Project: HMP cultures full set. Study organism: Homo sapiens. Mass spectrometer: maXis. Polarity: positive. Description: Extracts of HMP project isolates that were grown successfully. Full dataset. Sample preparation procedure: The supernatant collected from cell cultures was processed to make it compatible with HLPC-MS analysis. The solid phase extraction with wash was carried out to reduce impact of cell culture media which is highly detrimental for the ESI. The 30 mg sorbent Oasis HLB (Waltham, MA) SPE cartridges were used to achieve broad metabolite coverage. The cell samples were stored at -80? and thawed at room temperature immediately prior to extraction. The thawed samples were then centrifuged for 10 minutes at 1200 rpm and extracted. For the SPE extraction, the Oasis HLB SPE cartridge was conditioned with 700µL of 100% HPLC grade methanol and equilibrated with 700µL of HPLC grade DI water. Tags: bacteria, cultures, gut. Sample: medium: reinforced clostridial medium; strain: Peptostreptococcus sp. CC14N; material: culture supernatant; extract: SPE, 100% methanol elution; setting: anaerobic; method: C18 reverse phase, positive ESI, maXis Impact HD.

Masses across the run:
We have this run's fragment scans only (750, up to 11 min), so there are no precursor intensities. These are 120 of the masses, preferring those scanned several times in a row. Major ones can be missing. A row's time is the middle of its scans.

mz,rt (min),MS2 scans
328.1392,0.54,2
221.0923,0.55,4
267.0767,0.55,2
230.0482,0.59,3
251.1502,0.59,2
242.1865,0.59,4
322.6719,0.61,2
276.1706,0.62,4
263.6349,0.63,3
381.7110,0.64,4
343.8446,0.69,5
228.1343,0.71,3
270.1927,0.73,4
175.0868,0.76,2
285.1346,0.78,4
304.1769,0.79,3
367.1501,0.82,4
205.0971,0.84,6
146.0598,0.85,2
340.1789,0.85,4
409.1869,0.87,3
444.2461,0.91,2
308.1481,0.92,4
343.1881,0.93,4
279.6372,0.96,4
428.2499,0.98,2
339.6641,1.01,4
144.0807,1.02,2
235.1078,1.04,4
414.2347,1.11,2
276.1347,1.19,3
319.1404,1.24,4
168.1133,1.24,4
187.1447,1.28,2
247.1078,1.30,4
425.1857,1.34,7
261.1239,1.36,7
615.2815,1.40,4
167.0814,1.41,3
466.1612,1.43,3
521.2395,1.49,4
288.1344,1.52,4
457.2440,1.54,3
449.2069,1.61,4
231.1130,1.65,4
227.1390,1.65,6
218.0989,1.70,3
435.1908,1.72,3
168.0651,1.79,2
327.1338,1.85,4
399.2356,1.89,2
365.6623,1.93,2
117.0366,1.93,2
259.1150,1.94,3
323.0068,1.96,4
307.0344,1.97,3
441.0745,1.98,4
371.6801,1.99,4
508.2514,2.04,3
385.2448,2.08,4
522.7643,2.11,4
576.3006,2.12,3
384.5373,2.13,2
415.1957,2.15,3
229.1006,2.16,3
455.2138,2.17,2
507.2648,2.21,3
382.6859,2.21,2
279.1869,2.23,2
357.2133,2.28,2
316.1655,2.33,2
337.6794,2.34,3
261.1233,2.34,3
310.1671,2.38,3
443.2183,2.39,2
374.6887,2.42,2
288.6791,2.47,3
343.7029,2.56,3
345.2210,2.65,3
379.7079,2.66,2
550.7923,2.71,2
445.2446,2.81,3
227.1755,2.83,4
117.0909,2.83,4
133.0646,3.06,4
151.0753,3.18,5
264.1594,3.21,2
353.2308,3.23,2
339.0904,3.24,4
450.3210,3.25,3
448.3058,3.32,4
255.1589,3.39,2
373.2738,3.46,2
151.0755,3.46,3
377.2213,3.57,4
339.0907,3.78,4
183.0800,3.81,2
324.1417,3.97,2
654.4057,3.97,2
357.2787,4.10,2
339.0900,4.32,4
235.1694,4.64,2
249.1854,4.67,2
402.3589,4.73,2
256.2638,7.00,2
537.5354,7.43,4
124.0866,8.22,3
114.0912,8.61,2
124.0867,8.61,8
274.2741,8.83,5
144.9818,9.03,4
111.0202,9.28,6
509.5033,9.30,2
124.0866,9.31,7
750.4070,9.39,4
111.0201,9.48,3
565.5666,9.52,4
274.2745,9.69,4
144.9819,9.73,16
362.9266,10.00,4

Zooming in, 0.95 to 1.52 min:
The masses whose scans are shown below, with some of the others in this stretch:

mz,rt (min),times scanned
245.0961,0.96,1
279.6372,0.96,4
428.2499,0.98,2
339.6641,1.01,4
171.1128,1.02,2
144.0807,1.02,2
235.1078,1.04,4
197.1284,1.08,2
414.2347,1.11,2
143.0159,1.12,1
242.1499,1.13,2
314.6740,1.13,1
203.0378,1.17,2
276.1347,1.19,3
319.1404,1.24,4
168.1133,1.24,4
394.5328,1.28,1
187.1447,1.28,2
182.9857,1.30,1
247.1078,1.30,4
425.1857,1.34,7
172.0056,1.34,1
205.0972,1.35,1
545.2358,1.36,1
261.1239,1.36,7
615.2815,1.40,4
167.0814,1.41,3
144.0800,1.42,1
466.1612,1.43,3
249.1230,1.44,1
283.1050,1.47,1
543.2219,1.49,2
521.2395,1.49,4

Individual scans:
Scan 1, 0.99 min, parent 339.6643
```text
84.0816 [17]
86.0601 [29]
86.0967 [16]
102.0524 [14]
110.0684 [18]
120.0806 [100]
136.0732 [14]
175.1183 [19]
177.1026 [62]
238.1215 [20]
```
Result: Low-mass fragments fit 120.0806 C8H10N+, 86.0967 C5H12N+, 86.0601 C4H8NO+, 84.0816 C5H10N+. Commonly read as 120.0806 (phenylalanine immonium), 86.0967 (leucine or isoleucine immonium), 84.0816 (lysine or pipecolate immonium), though other structures fit. No formula scored well. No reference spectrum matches.

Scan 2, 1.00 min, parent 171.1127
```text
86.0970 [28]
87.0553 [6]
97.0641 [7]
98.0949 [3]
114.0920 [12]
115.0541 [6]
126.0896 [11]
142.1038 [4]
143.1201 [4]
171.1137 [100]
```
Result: Likely formula C8H14N2O2 ([M+H]+, ion C8H15N2O2+). This scan alone may not settle the call. Estimated probability 0.93.
Chance of each structure for C8H14N2O2 [M+H]+:
- CCC(C)C1NC(=O)CNC1=O, p=21%
- 3-(2-methylpropyl)piperazine-2,5-dione, CC(C)CC1NC(=O)CNC1=O, p=16%
- 3,3-diethylpiperazine-2,5-dione, CCC1(CC)NC(=O)CNC1=O, p=7%
- 3-butylpiperazine-2,5-dione, CCCCC1NC(=O)CNC1=O, p=4%
- other, p=52%
Peak formulas, by exact mass:
- 86.0970 = C5H12N+ (C3H3NO2 lost)
- 87.0553 = C3H7N2O+ (C5H8O lost)
- 97.0641 = C6H9O+ (C2H6N2O lost)
- 114.0920 = C6H12NO+ (C2H3NO lost)
- 171.1137 = precursor

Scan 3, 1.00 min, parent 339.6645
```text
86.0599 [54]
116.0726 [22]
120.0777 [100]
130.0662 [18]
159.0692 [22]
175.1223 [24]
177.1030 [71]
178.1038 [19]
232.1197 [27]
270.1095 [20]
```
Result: Low-mass fragments fit 86.0599 C4H8NO+. No formula scored well. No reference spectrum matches.

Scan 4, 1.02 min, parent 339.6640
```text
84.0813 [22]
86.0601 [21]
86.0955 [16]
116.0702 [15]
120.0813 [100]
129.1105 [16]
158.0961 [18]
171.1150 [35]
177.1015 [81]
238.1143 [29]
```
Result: Low-mass fragments fit 120.0813 C8H10N+, 116.0702 C5H10NO2+, 86.0955 C5H12N+, 86.0601 C4H8NO+, 84.0813 C5H10N+. Commonly read as 120.0813 (phenylalanine immonium), 86.0955 (leucine or isoleucine immonium), 84.0813 (lysine or pipecolate immonium), though other structures fit. No formula scored well. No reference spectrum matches.

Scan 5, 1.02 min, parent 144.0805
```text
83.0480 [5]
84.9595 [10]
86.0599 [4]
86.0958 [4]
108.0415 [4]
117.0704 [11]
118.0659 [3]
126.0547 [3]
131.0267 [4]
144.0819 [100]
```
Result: Tentative composition C10H10N+.

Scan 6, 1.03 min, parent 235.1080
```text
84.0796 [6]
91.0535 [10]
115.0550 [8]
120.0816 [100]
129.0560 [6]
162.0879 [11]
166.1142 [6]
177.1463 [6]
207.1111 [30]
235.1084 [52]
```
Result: Likely formula C12H14N2O3 ([M+H]+, ion C12H15N2O3+). Estimated probability 0.89.
Chance of each structure:
- CYCLO(-PHE-SER), O=C1NC(Cc2ccccc2)C(=O)NC1CO as [M+H]+, p=12%
- Ser-phe, NC(CO)C(=O)NC(Cc1ccccc1)C(=O)O as [M+H-H2O]+, p=5%
- other, p=83%
Peak formulas, by exact mass:
- 84.0796 = C5H10N+
- 91.0535 = C7H7+
- 115.0550 = C9H7+
- 120.0816 = C8H10N+
- 207.1111 = C11H15N2O2+ (CO lost)
- 235.1084 = precursor

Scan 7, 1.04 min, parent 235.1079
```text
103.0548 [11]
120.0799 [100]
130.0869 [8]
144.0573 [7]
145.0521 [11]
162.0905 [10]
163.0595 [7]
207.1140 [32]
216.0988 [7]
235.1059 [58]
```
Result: Likely formula C12H14N2O3 ([M+H]+, ion C12H15N2O3+). Estimated probability 0.89.
Peak formulas, by exact mass:
- 103.0548 = C8H7+
- 120.0799 = C8H10N+
- 130.0869 = C6H12NO2+
- 145.0521 = C9H7NO+•
- 162.0905 = C10H12NO+ (C2H3NO2 lost)
- 207.1140 = C11H15N2O2+ (CO lost)
- 235.1059 = precursor

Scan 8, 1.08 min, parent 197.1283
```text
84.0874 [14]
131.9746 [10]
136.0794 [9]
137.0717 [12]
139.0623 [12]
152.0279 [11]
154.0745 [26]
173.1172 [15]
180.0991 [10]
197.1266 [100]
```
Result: Likely formula C10H16N2O2 ([M+H]+, ion C10H17N2O2+).

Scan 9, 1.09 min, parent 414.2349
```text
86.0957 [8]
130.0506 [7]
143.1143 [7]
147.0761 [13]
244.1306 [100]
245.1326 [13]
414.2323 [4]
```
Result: Tentative composition C18H32N5O6+. Estimated probability 0.60.
Peak formulas, by exact mass:
- 86.0957 = C5H12N+
- 130.0506 = C5H8NO3+
- 147.0761 = C5H11N2O3+
- 414.2323 = precursor

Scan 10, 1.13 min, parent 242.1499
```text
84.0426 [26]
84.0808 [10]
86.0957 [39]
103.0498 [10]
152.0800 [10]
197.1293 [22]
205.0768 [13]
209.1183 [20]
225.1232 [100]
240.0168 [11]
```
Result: Likely formula C11H19N3O3 ([M+H]+, ion C11H20N3O3+). Estimated probability 0.72.
Peak formulas, by exact mass:
- 84.0808 = C5H10N+
- 86.0957 = C5H12N+
- 103.0498 = C3H7N2O2+
- 197.1293 = C10H17N2O2+ (CH3NO lost)
- 225.1232 = C11H17N2O3+ (NH3 lost)

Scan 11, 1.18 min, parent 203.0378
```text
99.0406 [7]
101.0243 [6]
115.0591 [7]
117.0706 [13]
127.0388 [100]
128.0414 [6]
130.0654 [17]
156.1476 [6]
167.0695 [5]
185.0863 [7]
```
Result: No formula scored well. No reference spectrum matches.

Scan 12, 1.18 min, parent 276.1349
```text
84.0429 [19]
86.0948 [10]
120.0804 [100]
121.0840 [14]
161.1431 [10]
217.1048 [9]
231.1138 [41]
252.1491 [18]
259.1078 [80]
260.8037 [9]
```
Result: Likely formula C14H17N3O3 ([M+H]+, ion C14H18N3O3+). Estimated probability 0.83.
Peak formulas, by exact mass:
- 120.0804 = C8H10N+
- 231.1138 = C13H15N2O2+ (CH3NO lost)
- 259.1078 = C14H15N2O3+ (NH3 lost)

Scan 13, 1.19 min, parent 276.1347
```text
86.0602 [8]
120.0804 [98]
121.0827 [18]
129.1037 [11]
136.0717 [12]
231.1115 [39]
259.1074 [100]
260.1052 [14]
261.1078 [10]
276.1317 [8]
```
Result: Tentative composition C14H18N3O3+. Estimated probability 0.54.
Chance of each structure for C14H17N3O3 [M+H]+:
- Cyclo(S-Phe-S-Gln), NC(=O)CCC1NC(=O)C(Cc2ccccc2)NC1=O, p=45%
- other, p=55%
Peak formulas, by exact mass:
- 86.0602 = C4H8NO+
- 120.0804 = C8H10N+
- 136.0717 = C3H10N3O3+
- 231.1115 = C13H15N2O2+ (CH3NO lost)
- 259.1074 = C14H15N2O3+ (NH3 lost)
- 276.1317 = precursor

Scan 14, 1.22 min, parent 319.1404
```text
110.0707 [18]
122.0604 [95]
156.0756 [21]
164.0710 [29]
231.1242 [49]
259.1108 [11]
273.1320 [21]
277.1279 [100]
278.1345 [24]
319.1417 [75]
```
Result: Likely formula C15H18N4O4 ([M+H]+, ion C15H19N4O4+). Estimated probability 0.87.
Chance of each structure for C15H18N4O4 [M+H]+:
- CC(=O)c1cccn1CCC(=O)NC(Cc1cnc[nH]1)C(=O)O (in silico), p=17%
- other, p=83%
Peak formulas, by exact mass:
- 110.0707 = C5H8N3+
- 122.0604 = C7H8NO+
- 156.0756 = C6H10N3O2+
- 164.0710 = C9H10NO2+
- 231.1242 = C12H15N4O+ (C3H4O3 lost)
- 273.1320 = C14H17N4O2+ (CH2O2 lost)
- 277.1279 = C13H17N4O3+ (C2H2O lost)
- 319.1417 = precursor

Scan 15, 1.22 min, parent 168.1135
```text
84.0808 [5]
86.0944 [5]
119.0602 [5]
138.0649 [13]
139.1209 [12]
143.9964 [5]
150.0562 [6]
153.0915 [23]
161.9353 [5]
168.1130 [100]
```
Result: Composition C8H14N3O+; not identified further. This scan alone may not settle the call.

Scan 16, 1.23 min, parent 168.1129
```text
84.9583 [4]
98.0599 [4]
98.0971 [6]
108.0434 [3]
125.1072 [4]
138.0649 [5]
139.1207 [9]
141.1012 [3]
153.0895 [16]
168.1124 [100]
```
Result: Likely formula C8H13N3O ([M+H]+, ion C8H14N3O+). Estimated probability 0.81.
Chance of each structure for C8H13N3O [M+H]+:
- Pirimicarb-desamido, Cc1nc(N(C)C)nc(O)c1C, p=12%
- 2-ethyl-6-methoxypyridine-3,4-diamine, CCc1nc(OC)cc(N)c1N, p=3%
- other, p=85%
Peak formulas, by exact mass:
- 98.0599 = C5H8NO+ (C3H6N2 lost)
- 98.0971 = C6H12N+ (C2H2N2O lost)
- 108.0434 = C6H6NO+ (C2H8N2 lost)
- 125.1072 = C7H13N2+ (HNCO lost)
- 138.0649 = C6H8N3O+ (C2H6 lost)
- 141.1012 = C7H13N2O+ (HCN lost)
- 153.0895 = C7H11N3O+•
- 168.1124 = precursor

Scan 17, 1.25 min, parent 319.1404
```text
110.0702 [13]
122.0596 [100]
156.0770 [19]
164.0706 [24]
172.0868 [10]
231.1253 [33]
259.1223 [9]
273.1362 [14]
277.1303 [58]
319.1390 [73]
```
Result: Likely formula C15H18N4O4 ([M+H]+, ion C15H19N4O4+). Estimated probability 0.89.
Chance of each structure for C15H18N4O4 [M+H]+:
- CC(=O)c1cccn1CCC(=O)NC(Cc1cnc[nH]1)C(=O)O (in silico), p=17%
- other, p=83%
Peak formulas, by exact mass:
- 110.0702 = C5H8N3+
- 122.0596 = C7H8NO+
- 156.0770 = C6H10N3O2+
- 164.0706 = C9H10NO2+
- 172.0868 = C10H10N3+
- 319.1390 = precursor

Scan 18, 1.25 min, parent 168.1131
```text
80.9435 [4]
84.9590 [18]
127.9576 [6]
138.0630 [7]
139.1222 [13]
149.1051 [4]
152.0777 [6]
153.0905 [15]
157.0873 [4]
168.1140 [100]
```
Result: Composition C8H14N3O+; not identified further. This scan alone may not settle the call.

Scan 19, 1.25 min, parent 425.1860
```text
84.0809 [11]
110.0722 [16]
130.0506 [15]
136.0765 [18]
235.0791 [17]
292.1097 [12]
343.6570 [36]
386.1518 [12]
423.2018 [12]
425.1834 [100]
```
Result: Low-mass fragments fit 136.0765 C8H10NO+, 84.0809 C5H10N+. Commonly read as 136.0765 (tyrosine immonium), 84.0809 (lysine or pipecolate immonium), though other structures fit. No formula scored well. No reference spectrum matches.

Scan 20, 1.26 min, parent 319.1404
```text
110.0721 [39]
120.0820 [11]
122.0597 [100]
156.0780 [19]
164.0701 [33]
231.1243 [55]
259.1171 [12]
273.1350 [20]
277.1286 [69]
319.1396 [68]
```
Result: Likely formula C15H18N4O4 ([M+H]+, ion C15H19N4O4+). Estimated probability 0.89.
Chance of each structure for C15H18N4O4 [M+H]+:
- CC(=O)c1cccn1CCC(=O)NC(Cc1cnc[nH]1)C(=O)O (in silico), p=17%
- other, p=83%
Peak formulas, by exact mass:
- 122.0597 = C7H8NO+
- 164.0701 = C9H10NO2+
- 231.1243 = C12H15N4O+ (C3H4O3 lost)
- 259.1171 = C13H15N4O2+ (C2H4O2 lost)
- 273.1350 = C14H17N4O2+ (CH2O2 lost)
- 277.1286 = C13H17N4O3+ (C2H2O lost)
- 319.1396 = precursor

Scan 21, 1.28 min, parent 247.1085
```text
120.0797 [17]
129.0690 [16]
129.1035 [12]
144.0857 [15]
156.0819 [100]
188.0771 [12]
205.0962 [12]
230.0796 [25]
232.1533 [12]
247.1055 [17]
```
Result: Likely formula C13H14N2O3 ([M+H]+, ion C13H15N2O3+).

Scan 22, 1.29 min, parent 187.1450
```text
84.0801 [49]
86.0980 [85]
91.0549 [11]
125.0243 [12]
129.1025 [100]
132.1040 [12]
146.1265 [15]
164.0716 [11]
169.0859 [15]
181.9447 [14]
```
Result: Tentative composition C9H19N2O2+. This scan alone may not settle the call.

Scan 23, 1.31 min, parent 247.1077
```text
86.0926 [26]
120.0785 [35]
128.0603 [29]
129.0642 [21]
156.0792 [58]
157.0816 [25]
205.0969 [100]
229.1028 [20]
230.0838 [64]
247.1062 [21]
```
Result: Likely formula C13H14N2O3 ([M+H]+, ion C13H15N2O3+).

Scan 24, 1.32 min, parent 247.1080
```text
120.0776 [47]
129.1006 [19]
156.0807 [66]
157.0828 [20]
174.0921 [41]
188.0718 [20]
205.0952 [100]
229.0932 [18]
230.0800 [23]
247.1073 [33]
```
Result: Likely formula C13H14N2O3 ([M+H]+, ion C13H15N2O3+). Estimated probability 0.84.
Chance of each structure for C13H14N2O3 [M+H]+:
- O=C(O)C1Cc2c([nH]c3ccccc23)C(CO)N1, p=6%
- 3-(3-acetylindol-3-yl)-2-aminopropanoic acid, CC(=O)C1(CC(N)C(=O)O)C=Nc2ccccc21, p=4%
- other, p=90%
Peak formulas, by exact mass:
- 156.0807 = C11H10N+ (C2H5NO3 lost)
- 174.0921 = C11H12NO+ (C2H3NO2 lost)
- 205.0952 = C11H13N2O2+ (C2H2O lost)
- 230.0800 = C13H12NO3+ (NH3 lost)
- 247.1073 = precursor

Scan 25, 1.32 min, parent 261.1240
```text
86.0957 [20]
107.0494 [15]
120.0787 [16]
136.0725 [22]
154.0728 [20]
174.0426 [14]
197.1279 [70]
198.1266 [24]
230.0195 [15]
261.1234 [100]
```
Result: Tentative composition C14H17N2O3+.

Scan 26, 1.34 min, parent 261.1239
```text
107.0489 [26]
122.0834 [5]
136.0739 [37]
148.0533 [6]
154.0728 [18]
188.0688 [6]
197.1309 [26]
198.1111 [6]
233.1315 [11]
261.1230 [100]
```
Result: Composition C14H17N2O3+; not identified further. This scan alone may not settle the call.

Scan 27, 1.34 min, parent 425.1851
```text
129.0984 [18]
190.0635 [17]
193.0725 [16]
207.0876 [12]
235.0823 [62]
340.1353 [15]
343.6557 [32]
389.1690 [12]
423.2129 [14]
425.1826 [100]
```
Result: No formula scored well. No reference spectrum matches.

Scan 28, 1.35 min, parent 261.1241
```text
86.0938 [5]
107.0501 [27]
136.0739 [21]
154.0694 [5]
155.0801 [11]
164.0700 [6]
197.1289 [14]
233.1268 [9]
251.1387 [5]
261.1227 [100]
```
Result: [M+H]+ of C14H16N2O3; a weak lead is cyclo(tyrosyl-prolyl), O=C1NC(Cc2ccc(O)cc2)C(=O)N2CCCC12 or something close to it.

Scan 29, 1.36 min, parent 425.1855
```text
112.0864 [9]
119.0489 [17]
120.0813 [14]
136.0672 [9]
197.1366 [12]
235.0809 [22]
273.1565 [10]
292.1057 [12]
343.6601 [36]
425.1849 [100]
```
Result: Low-mass fragments fit 120.0813 C8H10N+. Commonly read as 120.0813 (phenylalanine immonium), though other structures fit. No formula scored well. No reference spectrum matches.

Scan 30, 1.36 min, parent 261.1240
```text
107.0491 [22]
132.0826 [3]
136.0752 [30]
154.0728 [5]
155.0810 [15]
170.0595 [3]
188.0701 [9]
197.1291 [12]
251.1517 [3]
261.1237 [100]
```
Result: Likely cyclo(tyrosyl-prolyl), O=C1NC(Cc2ccc(O)cc2)C(=O)N2CCCC12 or a close isomer (C14H16N2O3, [M+H]+). Estimated probability 0.89.
Peak formulas, by exact mass:
- 107.0491 = C7H7O+
- 136.0752 = C8H10NO+
- 154.0728 = C7H10N2O2+•
- 155.0810 = C7H11N2O2+
- 170.0595 = C11H8NO+ (C3H9NO2 lost)
- 188.0701 = C11H10NO2+ (C3H7NO lost)
- 261.1237 = precursor

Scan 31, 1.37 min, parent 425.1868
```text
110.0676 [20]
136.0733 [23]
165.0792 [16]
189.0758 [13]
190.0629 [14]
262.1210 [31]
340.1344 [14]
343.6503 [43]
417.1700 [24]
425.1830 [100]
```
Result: No formula scored well. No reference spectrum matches.

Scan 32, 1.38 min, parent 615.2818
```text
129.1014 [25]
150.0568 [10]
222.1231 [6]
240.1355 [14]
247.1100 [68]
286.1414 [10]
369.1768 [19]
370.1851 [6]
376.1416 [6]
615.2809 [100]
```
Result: Likely formula C26H42N6O9S ([M+H]+, ion C26H43N6O9S+). Estimated probability 0.88.
Chance of each structure for C26H42N6O9S [M+H]+:
- CSCCC(NC(=O)C1CCCN1C(=O)C(CCC(=O)O)NC(=O)C(CCCCN)NC(=O)C1CCC(=O)N1)C(=O)O (in silico), p=23%
- other, p=77%
Peak formulas, by exact mass:
- 129.1014 = C6H13N2O+
- 222.1231 = C11H16N3O2+
- 615.2809 = precursor

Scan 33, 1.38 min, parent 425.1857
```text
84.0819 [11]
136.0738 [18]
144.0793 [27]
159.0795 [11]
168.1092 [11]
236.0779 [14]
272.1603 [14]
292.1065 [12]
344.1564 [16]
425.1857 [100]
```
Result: No formula scored well. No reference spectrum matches.

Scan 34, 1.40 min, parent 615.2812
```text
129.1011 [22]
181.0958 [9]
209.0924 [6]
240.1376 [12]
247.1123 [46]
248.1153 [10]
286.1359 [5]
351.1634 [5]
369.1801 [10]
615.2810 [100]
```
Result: Likely formula C26H42N6O9S ([M+H]+, ion C26H43N6O9S+). Estimated probability 0.93.
Chance of each structure for C26H42N6O9S [M+H]+:
- CSCCC(NC(=O)C1CCCN1C(=O)C(CCC(=O)O)NC(=O)C(CCCCN)NC(=O)C1CCC(=O)N1)C(=O)O (in silico), p=23%
- other, p=77%
Peak formulas, by exact mass:
- 129.1011 = C6H13N2O+
- 181.0958 = C9H13N2O2+
- 209.0924 = C10H13N2O3+
- 615.2810 = precursor

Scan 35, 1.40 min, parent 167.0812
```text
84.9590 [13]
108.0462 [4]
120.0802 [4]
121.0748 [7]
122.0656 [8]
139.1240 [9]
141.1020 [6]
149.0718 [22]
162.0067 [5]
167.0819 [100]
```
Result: Likely formula C8H10N2O2 ([M+H]+, ion C8H11N2O2+).

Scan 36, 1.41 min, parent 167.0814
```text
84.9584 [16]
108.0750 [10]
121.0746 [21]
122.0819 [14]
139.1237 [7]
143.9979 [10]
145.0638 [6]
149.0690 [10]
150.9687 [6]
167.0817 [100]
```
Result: Tentative composition C8H11N2O2+. This scan alone may not settle the call.

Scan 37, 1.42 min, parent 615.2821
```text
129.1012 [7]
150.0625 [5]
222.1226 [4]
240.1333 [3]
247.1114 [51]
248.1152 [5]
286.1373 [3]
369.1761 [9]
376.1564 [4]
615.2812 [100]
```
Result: Likely formula C26H42N6O9S ([M+H]+, ion C26H43N6O9S+). Estimated probability 0.92. Class: Polypeptides.
Chance of each structure for C26H42N6O9S [M+H]+:
- CSCCC(NC(=O)C1CCCN1C(=O)C(CCC(=O)O)NC(=O)C(CCCCN)NC(=O)C1CCC(=O)N1)C(=O)O (in silico), p=23%
- other, p=77%
Peak formulas, by exact mass:
- 129.1012 = C6H13N2O+
- 222.1226 = C11H16N3O2+
- 240.1333 = C11H18N3O3+
- 369.1761 = C16H25N4O6+
- 615.2812 = precursor

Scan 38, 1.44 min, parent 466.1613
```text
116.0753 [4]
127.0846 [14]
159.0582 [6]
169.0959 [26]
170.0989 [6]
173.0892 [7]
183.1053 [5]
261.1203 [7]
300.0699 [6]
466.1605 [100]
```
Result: Candidate ion formulas, none certain: C19H29N3NaO7S+ 0.10. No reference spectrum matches.

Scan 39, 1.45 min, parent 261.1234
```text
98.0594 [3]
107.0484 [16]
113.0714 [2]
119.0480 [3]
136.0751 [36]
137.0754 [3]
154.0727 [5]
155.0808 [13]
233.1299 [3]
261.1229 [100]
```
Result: Level 3: C14H16N2O3 | [M+H]+ | cyclo(tyrosyl-prolyl) or isomer | O=C1C(Cc2ccc(O)cc2)N=C(O)C2CCCN12.
Peak formulas, by exact mass:
- 98.0594 = C5H8NO+
- 107.0484 = C7H7O+
- 113.0714 = C5H9N2O+
- 119.0480 = C8H7O+
- 136.0751 = C8H10NO+
- 154.0727 = C7H10N2O2+•
- 155.0808 = C7H11N2O2+
- 261.1229 = precursor

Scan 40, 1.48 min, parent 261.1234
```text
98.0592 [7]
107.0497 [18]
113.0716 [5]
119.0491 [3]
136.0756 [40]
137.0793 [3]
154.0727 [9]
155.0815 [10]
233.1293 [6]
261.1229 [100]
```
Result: Level 3: C14H16N2O3 | [M+H]+ | cyclo(tyrosyl-prolyl) or isomer | O=C1C(Cc2ccc(O)cc2)N=C(O)C2CCCN12.
Peak formulas, by exact mass:
- 98.0592 = C5H8NO+
- 107.0497 = C7H7O+
- 113.0716 = C5H9N2O+
- 119.0491 = C8H7O+
- 136.0756 = C8H10NO+
- 154.0727 = C7H10N2O2+•
- 155.0815 = C7H11N2O2+
- 233.1293 = C13H17N2O2+ (CO lost)
- 261.1229 = precursor

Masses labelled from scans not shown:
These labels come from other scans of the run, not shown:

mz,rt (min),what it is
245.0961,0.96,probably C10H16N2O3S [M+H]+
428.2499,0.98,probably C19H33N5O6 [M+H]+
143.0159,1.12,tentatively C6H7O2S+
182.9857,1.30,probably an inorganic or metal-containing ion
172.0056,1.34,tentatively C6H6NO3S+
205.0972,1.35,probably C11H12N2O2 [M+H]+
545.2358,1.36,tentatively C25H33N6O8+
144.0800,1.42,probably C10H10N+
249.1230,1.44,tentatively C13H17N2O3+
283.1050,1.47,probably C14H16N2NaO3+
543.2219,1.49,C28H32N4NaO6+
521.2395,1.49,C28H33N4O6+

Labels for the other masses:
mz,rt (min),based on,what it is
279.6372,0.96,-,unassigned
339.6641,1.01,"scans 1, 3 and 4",unassigned
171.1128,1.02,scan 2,probably C8H14N2O2 [M+H]+
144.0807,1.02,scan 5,tentatively C10H10N+
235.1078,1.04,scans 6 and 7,probably C12H14N2O3 [M+H]+
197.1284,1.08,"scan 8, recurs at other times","probably C10H16N2O2 [M+H]+ (perhaps background, or a peak's tail)"
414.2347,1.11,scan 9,tentatively C18H32N5O6+
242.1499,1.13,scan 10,probably C11H19N3O3 [M+H]+
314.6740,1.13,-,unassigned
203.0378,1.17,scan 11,unassigned
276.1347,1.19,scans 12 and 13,probably C14H17N3O3 [M+H]+
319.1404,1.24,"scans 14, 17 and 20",probably C15H18N4O4 [M+H]+
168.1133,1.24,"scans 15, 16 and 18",probably C8H13N3O [M+H]+
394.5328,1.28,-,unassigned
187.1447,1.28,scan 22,tentatively C9H19N2O2+
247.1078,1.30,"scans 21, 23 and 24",probably C13H14N2O3 [M+H]+
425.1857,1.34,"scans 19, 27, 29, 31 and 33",unassigned
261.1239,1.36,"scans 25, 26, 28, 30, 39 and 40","likely cyclo(tyrosyl-prolyl) or an isomer, C14H16N2O3 [M+H]+"
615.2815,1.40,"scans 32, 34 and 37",probably C26H42N6O9S [M+H]+
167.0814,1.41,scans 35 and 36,probably C8H10N2O2 [M+H]+
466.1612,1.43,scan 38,unassigned